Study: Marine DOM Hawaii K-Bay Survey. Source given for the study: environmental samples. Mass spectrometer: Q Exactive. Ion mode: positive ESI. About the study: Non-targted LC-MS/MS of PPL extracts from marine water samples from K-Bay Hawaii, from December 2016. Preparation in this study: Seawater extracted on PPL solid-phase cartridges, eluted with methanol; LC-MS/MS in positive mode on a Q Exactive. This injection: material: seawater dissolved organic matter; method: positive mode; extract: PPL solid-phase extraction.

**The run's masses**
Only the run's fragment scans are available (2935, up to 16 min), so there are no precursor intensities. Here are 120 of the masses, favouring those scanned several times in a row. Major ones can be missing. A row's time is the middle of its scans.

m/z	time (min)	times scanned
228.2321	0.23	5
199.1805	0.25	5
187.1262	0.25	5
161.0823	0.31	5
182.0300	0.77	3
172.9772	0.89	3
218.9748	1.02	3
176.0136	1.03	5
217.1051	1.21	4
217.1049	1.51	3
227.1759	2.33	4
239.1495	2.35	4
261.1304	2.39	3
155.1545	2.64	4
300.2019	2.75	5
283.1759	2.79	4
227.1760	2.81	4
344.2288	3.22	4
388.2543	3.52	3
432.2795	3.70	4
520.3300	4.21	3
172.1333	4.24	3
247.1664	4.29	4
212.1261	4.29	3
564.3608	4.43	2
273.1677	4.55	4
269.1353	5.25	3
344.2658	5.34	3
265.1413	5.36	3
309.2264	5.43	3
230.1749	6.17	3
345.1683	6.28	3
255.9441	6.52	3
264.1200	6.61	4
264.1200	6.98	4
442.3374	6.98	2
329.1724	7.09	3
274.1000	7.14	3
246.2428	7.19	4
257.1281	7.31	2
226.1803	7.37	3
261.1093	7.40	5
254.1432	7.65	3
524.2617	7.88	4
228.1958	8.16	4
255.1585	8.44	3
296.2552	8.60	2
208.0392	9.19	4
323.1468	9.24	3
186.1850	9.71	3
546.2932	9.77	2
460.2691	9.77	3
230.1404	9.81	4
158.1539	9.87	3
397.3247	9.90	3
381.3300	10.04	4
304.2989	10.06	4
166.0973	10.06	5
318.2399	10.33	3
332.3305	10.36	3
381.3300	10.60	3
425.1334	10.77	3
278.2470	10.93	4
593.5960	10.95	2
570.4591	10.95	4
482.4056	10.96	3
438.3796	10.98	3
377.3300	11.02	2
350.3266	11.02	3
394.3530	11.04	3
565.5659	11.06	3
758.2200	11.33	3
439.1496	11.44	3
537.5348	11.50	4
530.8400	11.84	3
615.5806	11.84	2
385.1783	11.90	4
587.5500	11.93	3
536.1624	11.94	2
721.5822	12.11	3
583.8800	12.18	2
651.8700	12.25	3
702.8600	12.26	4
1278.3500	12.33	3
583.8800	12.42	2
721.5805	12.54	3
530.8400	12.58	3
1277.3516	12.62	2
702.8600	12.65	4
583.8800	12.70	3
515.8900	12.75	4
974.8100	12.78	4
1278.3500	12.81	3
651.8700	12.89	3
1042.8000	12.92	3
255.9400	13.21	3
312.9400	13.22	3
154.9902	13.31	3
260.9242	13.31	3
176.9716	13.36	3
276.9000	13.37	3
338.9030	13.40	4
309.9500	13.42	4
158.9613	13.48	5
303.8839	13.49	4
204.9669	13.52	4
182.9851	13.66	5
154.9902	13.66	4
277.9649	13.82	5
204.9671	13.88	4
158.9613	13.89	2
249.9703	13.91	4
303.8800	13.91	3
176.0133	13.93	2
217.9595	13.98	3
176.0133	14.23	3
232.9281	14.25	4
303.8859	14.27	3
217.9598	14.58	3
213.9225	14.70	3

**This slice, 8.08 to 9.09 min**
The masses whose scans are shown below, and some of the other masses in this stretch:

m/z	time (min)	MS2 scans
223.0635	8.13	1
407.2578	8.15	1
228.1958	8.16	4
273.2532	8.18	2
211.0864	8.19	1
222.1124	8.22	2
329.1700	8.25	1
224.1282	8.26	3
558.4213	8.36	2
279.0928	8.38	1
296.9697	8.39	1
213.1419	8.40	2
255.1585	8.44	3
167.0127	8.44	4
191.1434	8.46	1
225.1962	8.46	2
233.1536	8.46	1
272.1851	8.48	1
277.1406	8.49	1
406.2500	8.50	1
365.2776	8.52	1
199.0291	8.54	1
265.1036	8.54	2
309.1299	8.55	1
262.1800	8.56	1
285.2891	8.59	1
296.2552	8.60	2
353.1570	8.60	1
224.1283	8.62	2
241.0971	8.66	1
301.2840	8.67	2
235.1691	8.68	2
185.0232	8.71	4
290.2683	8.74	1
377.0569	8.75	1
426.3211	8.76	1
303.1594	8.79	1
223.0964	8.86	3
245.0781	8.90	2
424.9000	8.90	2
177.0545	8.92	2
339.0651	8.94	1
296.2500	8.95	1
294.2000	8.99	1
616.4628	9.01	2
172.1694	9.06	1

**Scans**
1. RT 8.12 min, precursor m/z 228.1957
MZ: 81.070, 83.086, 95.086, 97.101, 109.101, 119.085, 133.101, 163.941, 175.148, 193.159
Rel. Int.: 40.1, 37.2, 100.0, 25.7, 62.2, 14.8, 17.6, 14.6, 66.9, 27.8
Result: The ion is C13H26NO2+.
Peak formulas, by exact mass: 193.159 = C13H21O+ (loss of H2O + NH3) | 175.148 = C13H19+ (loss of 2 H2O + NH3) | 133.101 = C10H13+ | 119.085 = C9H11+ | 109.101 = C8H13+ (loss of C5H13NO2) | 97.101 = C7H13+ (loss of C6H13NO2) | 95.086 = C7H11+ (loss of C6H15NO2) | 83.086 = C6H11+ (loss of C7H15NO2) | 81.070 = C6H9+ (loss of C7H17NO2)

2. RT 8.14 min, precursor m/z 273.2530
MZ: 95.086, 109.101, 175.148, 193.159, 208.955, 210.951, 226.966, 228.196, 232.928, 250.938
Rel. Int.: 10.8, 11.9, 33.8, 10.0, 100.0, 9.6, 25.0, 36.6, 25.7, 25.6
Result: Losses from the precursor: C2H7N to 228.196. No formula scored well. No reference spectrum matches.

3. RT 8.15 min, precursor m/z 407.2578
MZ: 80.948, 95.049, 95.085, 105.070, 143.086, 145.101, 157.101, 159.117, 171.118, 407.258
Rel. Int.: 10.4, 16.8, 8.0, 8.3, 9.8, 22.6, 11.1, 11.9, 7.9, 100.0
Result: Best ion formula, uncertain: C27H35O3+.
Peak formulas, by exact mass: 407.258 = C27H35O3+ precursor | 171.118 = C13H15+ | 159.117 = C12H15+ | 157.101 = C12H13+ | 145.101 = C11H13+ | 143.086 = C11H11+ | 105.070 = C8H9+ | 95.085 = C7H11+ | 95.049 = C6H7O+

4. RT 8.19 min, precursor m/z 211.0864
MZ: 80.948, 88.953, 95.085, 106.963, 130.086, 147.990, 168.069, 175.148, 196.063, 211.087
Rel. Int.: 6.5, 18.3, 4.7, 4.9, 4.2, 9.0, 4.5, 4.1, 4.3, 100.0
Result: Best ion formula, uncertain: C13H11N2O+. This spectrum alone may not be enough to confirm it.

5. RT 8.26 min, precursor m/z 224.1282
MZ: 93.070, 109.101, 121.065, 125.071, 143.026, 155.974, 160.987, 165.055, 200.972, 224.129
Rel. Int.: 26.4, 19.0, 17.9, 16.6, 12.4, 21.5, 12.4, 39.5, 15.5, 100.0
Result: The ion is C12H18NO3+.

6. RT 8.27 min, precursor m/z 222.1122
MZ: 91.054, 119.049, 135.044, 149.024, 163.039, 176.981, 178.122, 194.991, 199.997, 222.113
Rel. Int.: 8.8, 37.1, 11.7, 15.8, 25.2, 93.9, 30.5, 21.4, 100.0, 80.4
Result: Best ion formula, uncertain: C12H16NO3+. A better scan would help confirm this. Some main peaks are unassigned, so the spectrum may be mixed.

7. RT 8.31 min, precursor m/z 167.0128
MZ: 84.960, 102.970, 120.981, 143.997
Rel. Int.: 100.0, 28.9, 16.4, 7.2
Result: Reads as inorganic or metal-containing ion.

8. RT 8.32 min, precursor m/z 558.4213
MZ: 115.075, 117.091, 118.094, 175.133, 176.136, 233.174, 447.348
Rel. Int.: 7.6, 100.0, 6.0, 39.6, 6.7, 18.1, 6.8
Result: Tentatively PPG (9), CC(O)COC(C)COC(C)COC(C)COC(C)COC(C)COC(C)COC(C)COC(C)CO (C27H56O10, [M+NH4]+).
Structure candidates for C27H56O10 [M+NH4]+, most likely first: PPG (9), CC(O)COC(C)COC(C)COC(C)COC(C)COC(C)COC(C)COC(C)COC(C)CO: 67% | other: 33%
Peak formulas, by exact mass: 233.174 = C12H25O4+ | 175.133 = C9H19O3+ | 117.091 = C6H13O2+ | 115.075 = C6H11O2+

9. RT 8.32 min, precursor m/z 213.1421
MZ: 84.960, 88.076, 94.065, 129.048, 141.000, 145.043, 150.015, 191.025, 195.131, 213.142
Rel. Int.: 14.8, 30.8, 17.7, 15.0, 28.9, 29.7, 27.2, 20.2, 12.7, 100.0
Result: Losses from the precursor: H2O to 195.131. No formula scored well. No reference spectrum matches.

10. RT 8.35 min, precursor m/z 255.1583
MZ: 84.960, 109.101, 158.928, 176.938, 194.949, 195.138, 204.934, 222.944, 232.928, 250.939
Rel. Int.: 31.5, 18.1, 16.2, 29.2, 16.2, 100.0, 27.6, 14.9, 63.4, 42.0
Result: Best ion formula, uncertain: C12H24NaO4+. A better scan would help confirm this. Some main peaks are unassigned, so the spectrum may be mixed.

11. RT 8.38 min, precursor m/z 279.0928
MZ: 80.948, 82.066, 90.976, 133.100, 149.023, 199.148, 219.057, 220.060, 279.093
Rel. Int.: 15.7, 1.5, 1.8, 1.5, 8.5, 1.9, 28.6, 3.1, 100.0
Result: The ion is C18H16OP+.

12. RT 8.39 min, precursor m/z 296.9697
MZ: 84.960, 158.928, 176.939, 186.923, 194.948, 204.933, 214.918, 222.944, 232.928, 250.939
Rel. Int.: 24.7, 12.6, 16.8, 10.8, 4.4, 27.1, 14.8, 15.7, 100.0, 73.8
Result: Reads as inorganic or metal-containing ion.

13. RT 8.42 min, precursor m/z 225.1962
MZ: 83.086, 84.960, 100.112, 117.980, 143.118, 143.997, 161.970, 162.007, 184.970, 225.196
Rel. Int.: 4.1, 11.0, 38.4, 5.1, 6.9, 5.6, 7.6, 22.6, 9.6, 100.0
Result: [M+H]+ of C13H24N2O, probably Dicyclohexylurea, O=C(NC1CCCCC1)NC1CCCCC1.

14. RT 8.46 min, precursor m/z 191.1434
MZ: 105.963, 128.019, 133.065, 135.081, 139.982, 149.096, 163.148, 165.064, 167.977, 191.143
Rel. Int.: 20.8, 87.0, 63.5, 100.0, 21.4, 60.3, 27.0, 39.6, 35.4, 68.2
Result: The ion is C13H19O+.
Peak formulas, by exact mass: 191.143 = C13H19O+ precursor | 163.148 = C12H19+ (loss of CO) | 149.096 = C10H13O+ (loss of C3H6) | 135.081 = C9H11O+ (loss of C4H8) | 133.065 = C9H9O+ (loss of C4H10)

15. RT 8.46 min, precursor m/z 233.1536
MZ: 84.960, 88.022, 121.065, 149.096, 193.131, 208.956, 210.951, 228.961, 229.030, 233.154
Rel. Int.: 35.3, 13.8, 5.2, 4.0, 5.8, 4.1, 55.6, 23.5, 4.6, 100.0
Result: The ion is C15H21O2+. A better scan would help confirm this. Some main peaks are unassigned, so the spectrum may be mixed.

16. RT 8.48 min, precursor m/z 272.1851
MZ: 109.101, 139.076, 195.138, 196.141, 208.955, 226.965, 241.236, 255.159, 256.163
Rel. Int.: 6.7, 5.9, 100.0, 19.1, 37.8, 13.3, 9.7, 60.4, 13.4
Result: Likely formula C14H22O4 ([M+NH4]+, ion C14H26NO4+).
Structure candidates for C14H22O4 [M+NH4]+, most likely first: CCC1(C(C)C)OC(=O)C(=C(C)OC(C)=O)C1C: 16% | CC(C)(C)CC(C)(C)C1=CC(=O)OC1CC(=O)O: 6% | CCC1(CC)OC(=O)C(=C(C)OC(C)=O)C1(C)C: 5% | other: 73%
Peak formulas, by exact mass: 255.159 = C14H23O4+ (loss of NH3) | 195.138 = C12H19O2+ (loss of C2H7NO2) | 139.076 = C8H11O2+ (loss of C6H15NO2) | 109.101 = C8H13+ (loss of C6H13NO4)

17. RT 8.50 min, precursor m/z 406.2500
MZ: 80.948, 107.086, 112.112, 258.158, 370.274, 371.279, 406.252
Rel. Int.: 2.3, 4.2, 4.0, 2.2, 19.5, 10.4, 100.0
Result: Best ion formula, uncertain: C24H37ClNO2+. A better scan would help confirm this.
Structure candidates for C24H36ClNO2 [M+H]+, most likely first: CCCCCCc1ccc(N2CCC(Cl)C2CC=CCCCC(=O)OC)cc1: 29% | other: 71%
Peak formulas, by exact mass: 406.252 = C24H37ClNO2+ precursor | 370.274 = C24H36NO2+ (loss of HCl) | 112.112 = C7H14N+ | 107.086 = C8H11+

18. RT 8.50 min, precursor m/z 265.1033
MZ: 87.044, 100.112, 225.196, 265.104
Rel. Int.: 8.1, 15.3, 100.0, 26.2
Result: No formula scored well. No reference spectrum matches.

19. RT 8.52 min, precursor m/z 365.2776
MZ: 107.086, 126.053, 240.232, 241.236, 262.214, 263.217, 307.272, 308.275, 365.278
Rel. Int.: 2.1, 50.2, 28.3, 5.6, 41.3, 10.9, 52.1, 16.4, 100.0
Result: Lauramidopropyl betaine, CCCCCCCCCCCC(=O)NCCC[N+](C)(C)CC(=O)[O-] or a close isomer (C19H38N2O3, [M+Na]+). Likely class: Carboxylic acids and derivatives.
Peak formulas, by exact mass: 365.278 = C19H38N2NaO3+ precursor | 307.272 = C17H36N2NaO+ (loss of C2H2O2) | 262.214 = C15H29NNaO+ (loss of C4H9NO2) | 240.232 = C15H30NO+ (loss of C4H8NNaO2) | 126.053 = C4H9NNaO2+ | 107.086 = C8H11+

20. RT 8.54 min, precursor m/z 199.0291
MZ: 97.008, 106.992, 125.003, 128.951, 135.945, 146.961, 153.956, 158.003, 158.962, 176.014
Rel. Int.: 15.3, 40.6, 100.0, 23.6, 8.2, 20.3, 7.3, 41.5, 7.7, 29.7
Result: Reads as inorganic or metal-containing ion. A better scan would help confirm this.

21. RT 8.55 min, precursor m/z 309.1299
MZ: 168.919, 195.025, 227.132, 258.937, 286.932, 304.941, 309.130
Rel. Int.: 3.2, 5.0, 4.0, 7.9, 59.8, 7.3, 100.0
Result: Best ion formula, uncertain: C14H22NaO6+. A better scan would help confirm this.

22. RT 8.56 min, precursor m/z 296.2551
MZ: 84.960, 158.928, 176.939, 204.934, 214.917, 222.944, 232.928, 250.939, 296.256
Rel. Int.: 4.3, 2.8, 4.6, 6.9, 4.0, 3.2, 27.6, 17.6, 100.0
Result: Reads as inorganic or metal-containing ion.

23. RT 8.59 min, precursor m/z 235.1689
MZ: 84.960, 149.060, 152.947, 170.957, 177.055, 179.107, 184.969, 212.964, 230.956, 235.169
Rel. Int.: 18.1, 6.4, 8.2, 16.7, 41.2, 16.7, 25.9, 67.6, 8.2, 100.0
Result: The ion is C15H23O2+. A better scan would help confirm this. Some main peaks are unassigned, so the spectrum may be mixed.

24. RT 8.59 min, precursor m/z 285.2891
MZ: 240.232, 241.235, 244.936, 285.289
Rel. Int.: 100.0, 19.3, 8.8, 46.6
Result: Best ion formula, uncertain: C17H37N2O+. A better scan would help confirm this.
Structure candidates for C17H36N2O [M+H]+, most likely first: N-[2-(dimethylamino)ethyl]tridecanamide, CCCCCCCCCCCCC(=O)NCCN(C)C: 27% | N-[3-(Dimethylamino)propyl]dodecanamide, CCCCCCCCCCCC(=O)NCCCN(C)C: 13% | N-[3-(ethylamino)propyl]dodecanamide, CCCCCCCCCCCC(=O)NCCCNCC: 3% | other: 57%
Peak formulas, by exact mass: 285.289 = C17H37N2O+ precursor | 240.232 = C15H30NO+ (loss of C2H7N)

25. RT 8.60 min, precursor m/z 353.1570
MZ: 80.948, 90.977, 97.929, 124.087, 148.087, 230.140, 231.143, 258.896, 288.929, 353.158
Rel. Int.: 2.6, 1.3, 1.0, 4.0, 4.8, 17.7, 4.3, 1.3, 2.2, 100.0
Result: Best ion formula, uncertain: C16H26NaO7+. Another ion of the same compound would help confirm this.

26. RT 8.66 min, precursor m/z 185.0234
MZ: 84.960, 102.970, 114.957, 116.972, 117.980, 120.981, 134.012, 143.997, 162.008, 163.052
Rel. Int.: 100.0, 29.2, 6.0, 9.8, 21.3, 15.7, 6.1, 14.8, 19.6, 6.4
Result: Reads as inorganic or metal-containing ion.

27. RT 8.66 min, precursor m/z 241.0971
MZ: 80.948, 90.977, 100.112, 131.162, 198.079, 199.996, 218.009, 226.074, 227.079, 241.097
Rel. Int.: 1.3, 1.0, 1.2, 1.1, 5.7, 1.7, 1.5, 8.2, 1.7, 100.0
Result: Likely formula C14H12N2O2 ([M+H]+, ion C14H13N2O2+).
Peak formulas, by exact mass: 241.097 = C14H13N2O2+ precursor | 226.074 = C13H10N2O2+• | 198.079 = C12H10N2O+•

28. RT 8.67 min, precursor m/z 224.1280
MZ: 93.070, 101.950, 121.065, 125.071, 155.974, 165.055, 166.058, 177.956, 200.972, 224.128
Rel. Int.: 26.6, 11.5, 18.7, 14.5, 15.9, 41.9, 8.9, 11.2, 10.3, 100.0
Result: The ion is C12H18NO3+.

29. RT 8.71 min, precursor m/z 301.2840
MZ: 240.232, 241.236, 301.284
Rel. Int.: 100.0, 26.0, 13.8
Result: Likely lauramidopropyl dimethylamine oxide, CCCCCCCCCCCC(=O)NCCC[N+](C)(C)[O-] or a close isomer (C17H36N2O2, [M+H]+).
Peak formulas, by exact mass: 301.284 = C17H37N2O2+ precursor | 240.232 = C15H30NO+ (loss of C2H7NO)

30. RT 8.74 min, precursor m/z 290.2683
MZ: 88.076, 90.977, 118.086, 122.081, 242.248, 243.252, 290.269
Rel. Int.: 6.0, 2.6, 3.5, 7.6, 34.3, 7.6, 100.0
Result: Likely formula C16H35NO3 ([M+H]+, ion C16H36NO3+).
Structure candidates for C16H35NO3 [M+H]+, most likely first: N,N-bis(2-hydroxyethyl)dodecan-1-amine oxide, CCCCCCCCCCCC[N+]([O-])(CCO)CCO: 46% | other: 54%
Peak formulas, by exact mass: 290.269 = C16H36NO3+ precursor | 242.248 = C15H32NO+ (loss of CH4O2) | 122.081 = C4H12NO3+ (loss of C12H24) | 118.086 = C5H12NO2+ (loss of C11H24O) | 88.076 = C4H10NO+

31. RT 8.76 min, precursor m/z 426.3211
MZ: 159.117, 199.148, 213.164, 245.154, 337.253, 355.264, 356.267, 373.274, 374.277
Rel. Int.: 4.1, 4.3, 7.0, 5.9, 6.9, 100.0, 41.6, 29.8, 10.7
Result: C24H40O5, seen as [M+NH4]+. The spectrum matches cholic acid, CC(CCC(=O)O)C1CCC2C3C(O)CC4CC(O)CCC4(C)C3CC(O)C12C (MSI level 2).
Peak formulas, by exact mass: 373.274 = C24H37O3+ (loss of 2 H2O + NH3) | 355.264 = C24H35O2+ | 337.253 = C24H33O+ | 213.164 = C16H21+ | 199.148 = C15H19+ | 159.117 = C12H15+

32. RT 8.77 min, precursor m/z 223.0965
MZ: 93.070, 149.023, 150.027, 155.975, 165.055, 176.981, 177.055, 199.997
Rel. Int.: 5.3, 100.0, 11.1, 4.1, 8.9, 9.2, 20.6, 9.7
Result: C12H14O4, seen as [M+H]+; assigned to Diethyl phthalate, CCOC(=O)c1ccccc1C(=O)OCC.
Structure candidates for C12H14O4 [M+H]+, most likely first: Diethyl phthalate, CCOC(=O)c1ccccc1C(=O)OCC: 92% | other: 8%
Peak formulas, by exact mass: 177.055 = C10H9O3+ (loss of C2H6O) | 165.055 = C9H9O3+ (loss of C3H6O) | 149.023 = C8H5O3+ (loss of C4H10O) | 93.070 = C7H9+ (loss of C5H6O4)

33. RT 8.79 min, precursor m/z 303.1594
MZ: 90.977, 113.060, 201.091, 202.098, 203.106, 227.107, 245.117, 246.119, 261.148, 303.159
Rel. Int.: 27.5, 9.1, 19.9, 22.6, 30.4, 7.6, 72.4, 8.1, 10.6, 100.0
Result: The ion is C18H23O4+.
Peak formulas, by exact mass: 303.159 = C18H23O4+ precursor | 261.148 = C16H21O3+ (loss of C2H2O) | 245.117 = C15H17O3+ (loss of C3H6O) | 227.107 = C15H15O2+ (loss of C3H8O2) | 203.106 = C13H15O2+ (loss of C5H8O2) | 202.098 = C13H14O2+• | 201.091 = C13H13O2+ (loss of C5H10O2) | 113.060 = C6H9O2+ (loss of C12H14O2)

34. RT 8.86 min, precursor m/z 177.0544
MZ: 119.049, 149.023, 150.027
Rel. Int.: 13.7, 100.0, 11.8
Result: The ion is C10H9O3+. Possibly formed in the source.
Peak formulas, by exact mass: 149.023 = C8H5O3+ (loss of C2H4) | 119.049 = C8H7O+ (loss of C2H2O2)

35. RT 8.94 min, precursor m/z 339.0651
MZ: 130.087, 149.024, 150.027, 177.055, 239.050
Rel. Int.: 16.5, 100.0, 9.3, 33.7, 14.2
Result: Likely calcium adduct ion: CaC16H15N2O4+.

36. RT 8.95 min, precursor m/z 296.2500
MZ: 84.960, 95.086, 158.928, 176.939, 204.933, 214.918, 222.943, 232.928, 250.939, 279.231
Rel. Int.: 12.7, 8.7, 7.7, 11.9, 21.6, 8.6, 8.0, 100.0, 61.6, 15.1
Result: Reads as inorganic or metal-containing ion.

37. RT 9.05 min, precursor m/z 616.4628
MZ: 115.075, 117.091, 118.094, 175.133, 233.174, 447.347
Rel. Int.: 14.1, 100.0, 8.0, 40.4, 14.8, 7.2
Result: PPG (10), CC(O)COC(C)COC(C)COC(C)COC(C)COC(C)COC(C)COC(C)COC(C)COC(C)CO or a close isomer (C30H62O11, [M+NH4]+).
Structure candidates for C30H62O11 [M+NH4]+, most likely first: PPG (10), CC(O)COC(C)COC(C)COC(C)COC(C)COC(C)COC(C)COC(C)COC(C)COC(C)CO: 47% | CC(O)COC(C)COC(C)COC(C)COC(C)COCC(C)OCC(C)OCC(C)OCC(C)OCC(C)O: 10% | other: 43%
Peak formulas, by exact mass: 233.174 = C12H25O4+ | 175.133 = C9H19O3+ | 117.091 = C6H13O2+ | 115.075 = C6H11O2+

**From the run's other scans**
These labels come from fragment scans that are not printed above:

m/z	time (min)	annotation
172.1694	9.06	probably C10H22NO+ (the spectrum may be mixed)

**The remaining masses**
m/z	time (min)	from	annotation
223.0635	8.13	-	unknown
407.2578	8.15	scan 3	tentatively C27H35O3+
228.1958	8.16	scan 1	C13H26NO2+
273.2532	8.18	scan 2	unknown
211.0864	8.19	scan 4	tentatively C13H11N2O+
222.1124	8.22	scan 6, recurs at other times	tentatively C12H16NO3+ (the spectrum may be mixed) (perhaps background, or a peak's tail)
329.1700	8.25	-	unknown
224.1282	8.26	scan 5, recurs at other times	probably C12H18NO3+ (perhaps background, or a peak's tail)
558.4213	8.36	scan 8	tentatively PPG (9), C27H56O10 [M+NH4]+, usually a lab contaminant
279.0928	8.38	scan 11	probably C18H16OP+
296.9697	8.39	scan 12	probably an inorganic or metal-containing ion
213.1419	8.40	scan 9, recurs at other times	unknown (perhaps background, or a peak's tail)
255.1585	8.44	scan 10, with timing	tentatively C12H24NaO4+ (the spectrum may be mixed), though it may just be [M+H]+ of the molecule that gives 272.1851 (C14H22O4)
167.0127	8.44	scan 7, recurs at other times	probably an inorganic or metal-containing ion (perhaps background, or a peak's tail)
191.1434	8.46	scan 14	C13H19O+
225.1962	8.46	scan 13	likely Dicyclohexylurea, C13H24N2O [M+H]+, usually a lab contaminant
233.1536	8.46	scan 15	probably C15H21O2+ (the spectrum may be mixed)
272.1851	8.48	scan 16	probably C14H22O4 [M+NH4]+
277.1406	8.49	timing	probably [M+Na]+ of the molecule that gives 272.1851 (C14H22O4)
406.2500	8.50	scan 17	tentatively C24H37ClNO2+
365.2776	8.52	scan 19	Lauramidopropyl betaine or an isomer, C19H38N2O3 [M+Na]+, usually a lab contaminant
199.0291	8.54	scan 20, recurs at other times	probably an inorganic or metal-containing ion (perhaps background, or a peak's tail)
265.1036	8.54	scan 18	unknown
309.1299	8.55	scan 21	tentatively C14H22NaO6+
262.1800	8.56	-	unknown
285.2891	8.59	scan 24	tentatively C17H37N2O+
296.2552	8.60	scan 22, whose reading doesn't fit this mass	unknown
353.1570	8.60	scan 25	tentatively C16H26NaO7+
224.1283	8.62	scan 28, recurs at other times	probably C12H18NO3+ (perhaps background, or a peak's tail)
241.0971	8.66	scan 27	probably C14H12N2O2 [M+H]+
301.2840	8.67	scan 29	likely lauramidopropyl dimethylamine oxide or an isomer, C17H36N2O2 [M+H]+, usually a lab contaminant
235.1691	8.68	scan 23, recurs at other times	probably C15H23O2+ (the spectrum may be mixed) (perhaps background, or a peak's tail)
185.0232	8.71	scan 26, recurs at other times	probably an inorganic or metal-containing ion (perhaps background, or a peak's tail)
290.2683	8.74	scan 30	probably C16H35NO3 [M+H]+
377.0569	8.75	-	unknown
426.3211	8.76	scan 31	putatively cholic acid, C24H40O5 [M+NH4]+
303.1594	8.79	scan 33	C18H23O4+
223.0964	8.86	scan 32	Diethyl phthalate, C12H14O4 [M+H]+, usually a lab contaminant
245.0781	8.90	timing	probably [M+Na]+ of the molecule that gives 223.0964 (Diethyl phthalate), usually a lab contaminant
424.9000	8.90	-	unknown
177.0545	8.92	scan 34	C10H9O3+
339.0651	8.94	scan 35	probably a calcium adduct ion
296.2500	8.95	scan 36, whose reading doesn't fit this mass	unknown
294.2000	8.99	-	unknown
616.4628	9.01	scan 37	PPG (10) or an isomer, C30H62O11 [M+NH4]+, usually a lab contaminant

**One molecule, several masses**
- At 8.48 min, 2 masses probably come from one molecule, C14H22O4: 272.1851 [M+NH4]+ and 277.1406 [M+Na]+.
- At 8.86 min, 2 masses probably come from one molecule, Diethyl phthalate (C12H14O4), usually a lab contaminant: 223.0964 [M+H]+ and 245.0781 [M+Na]+.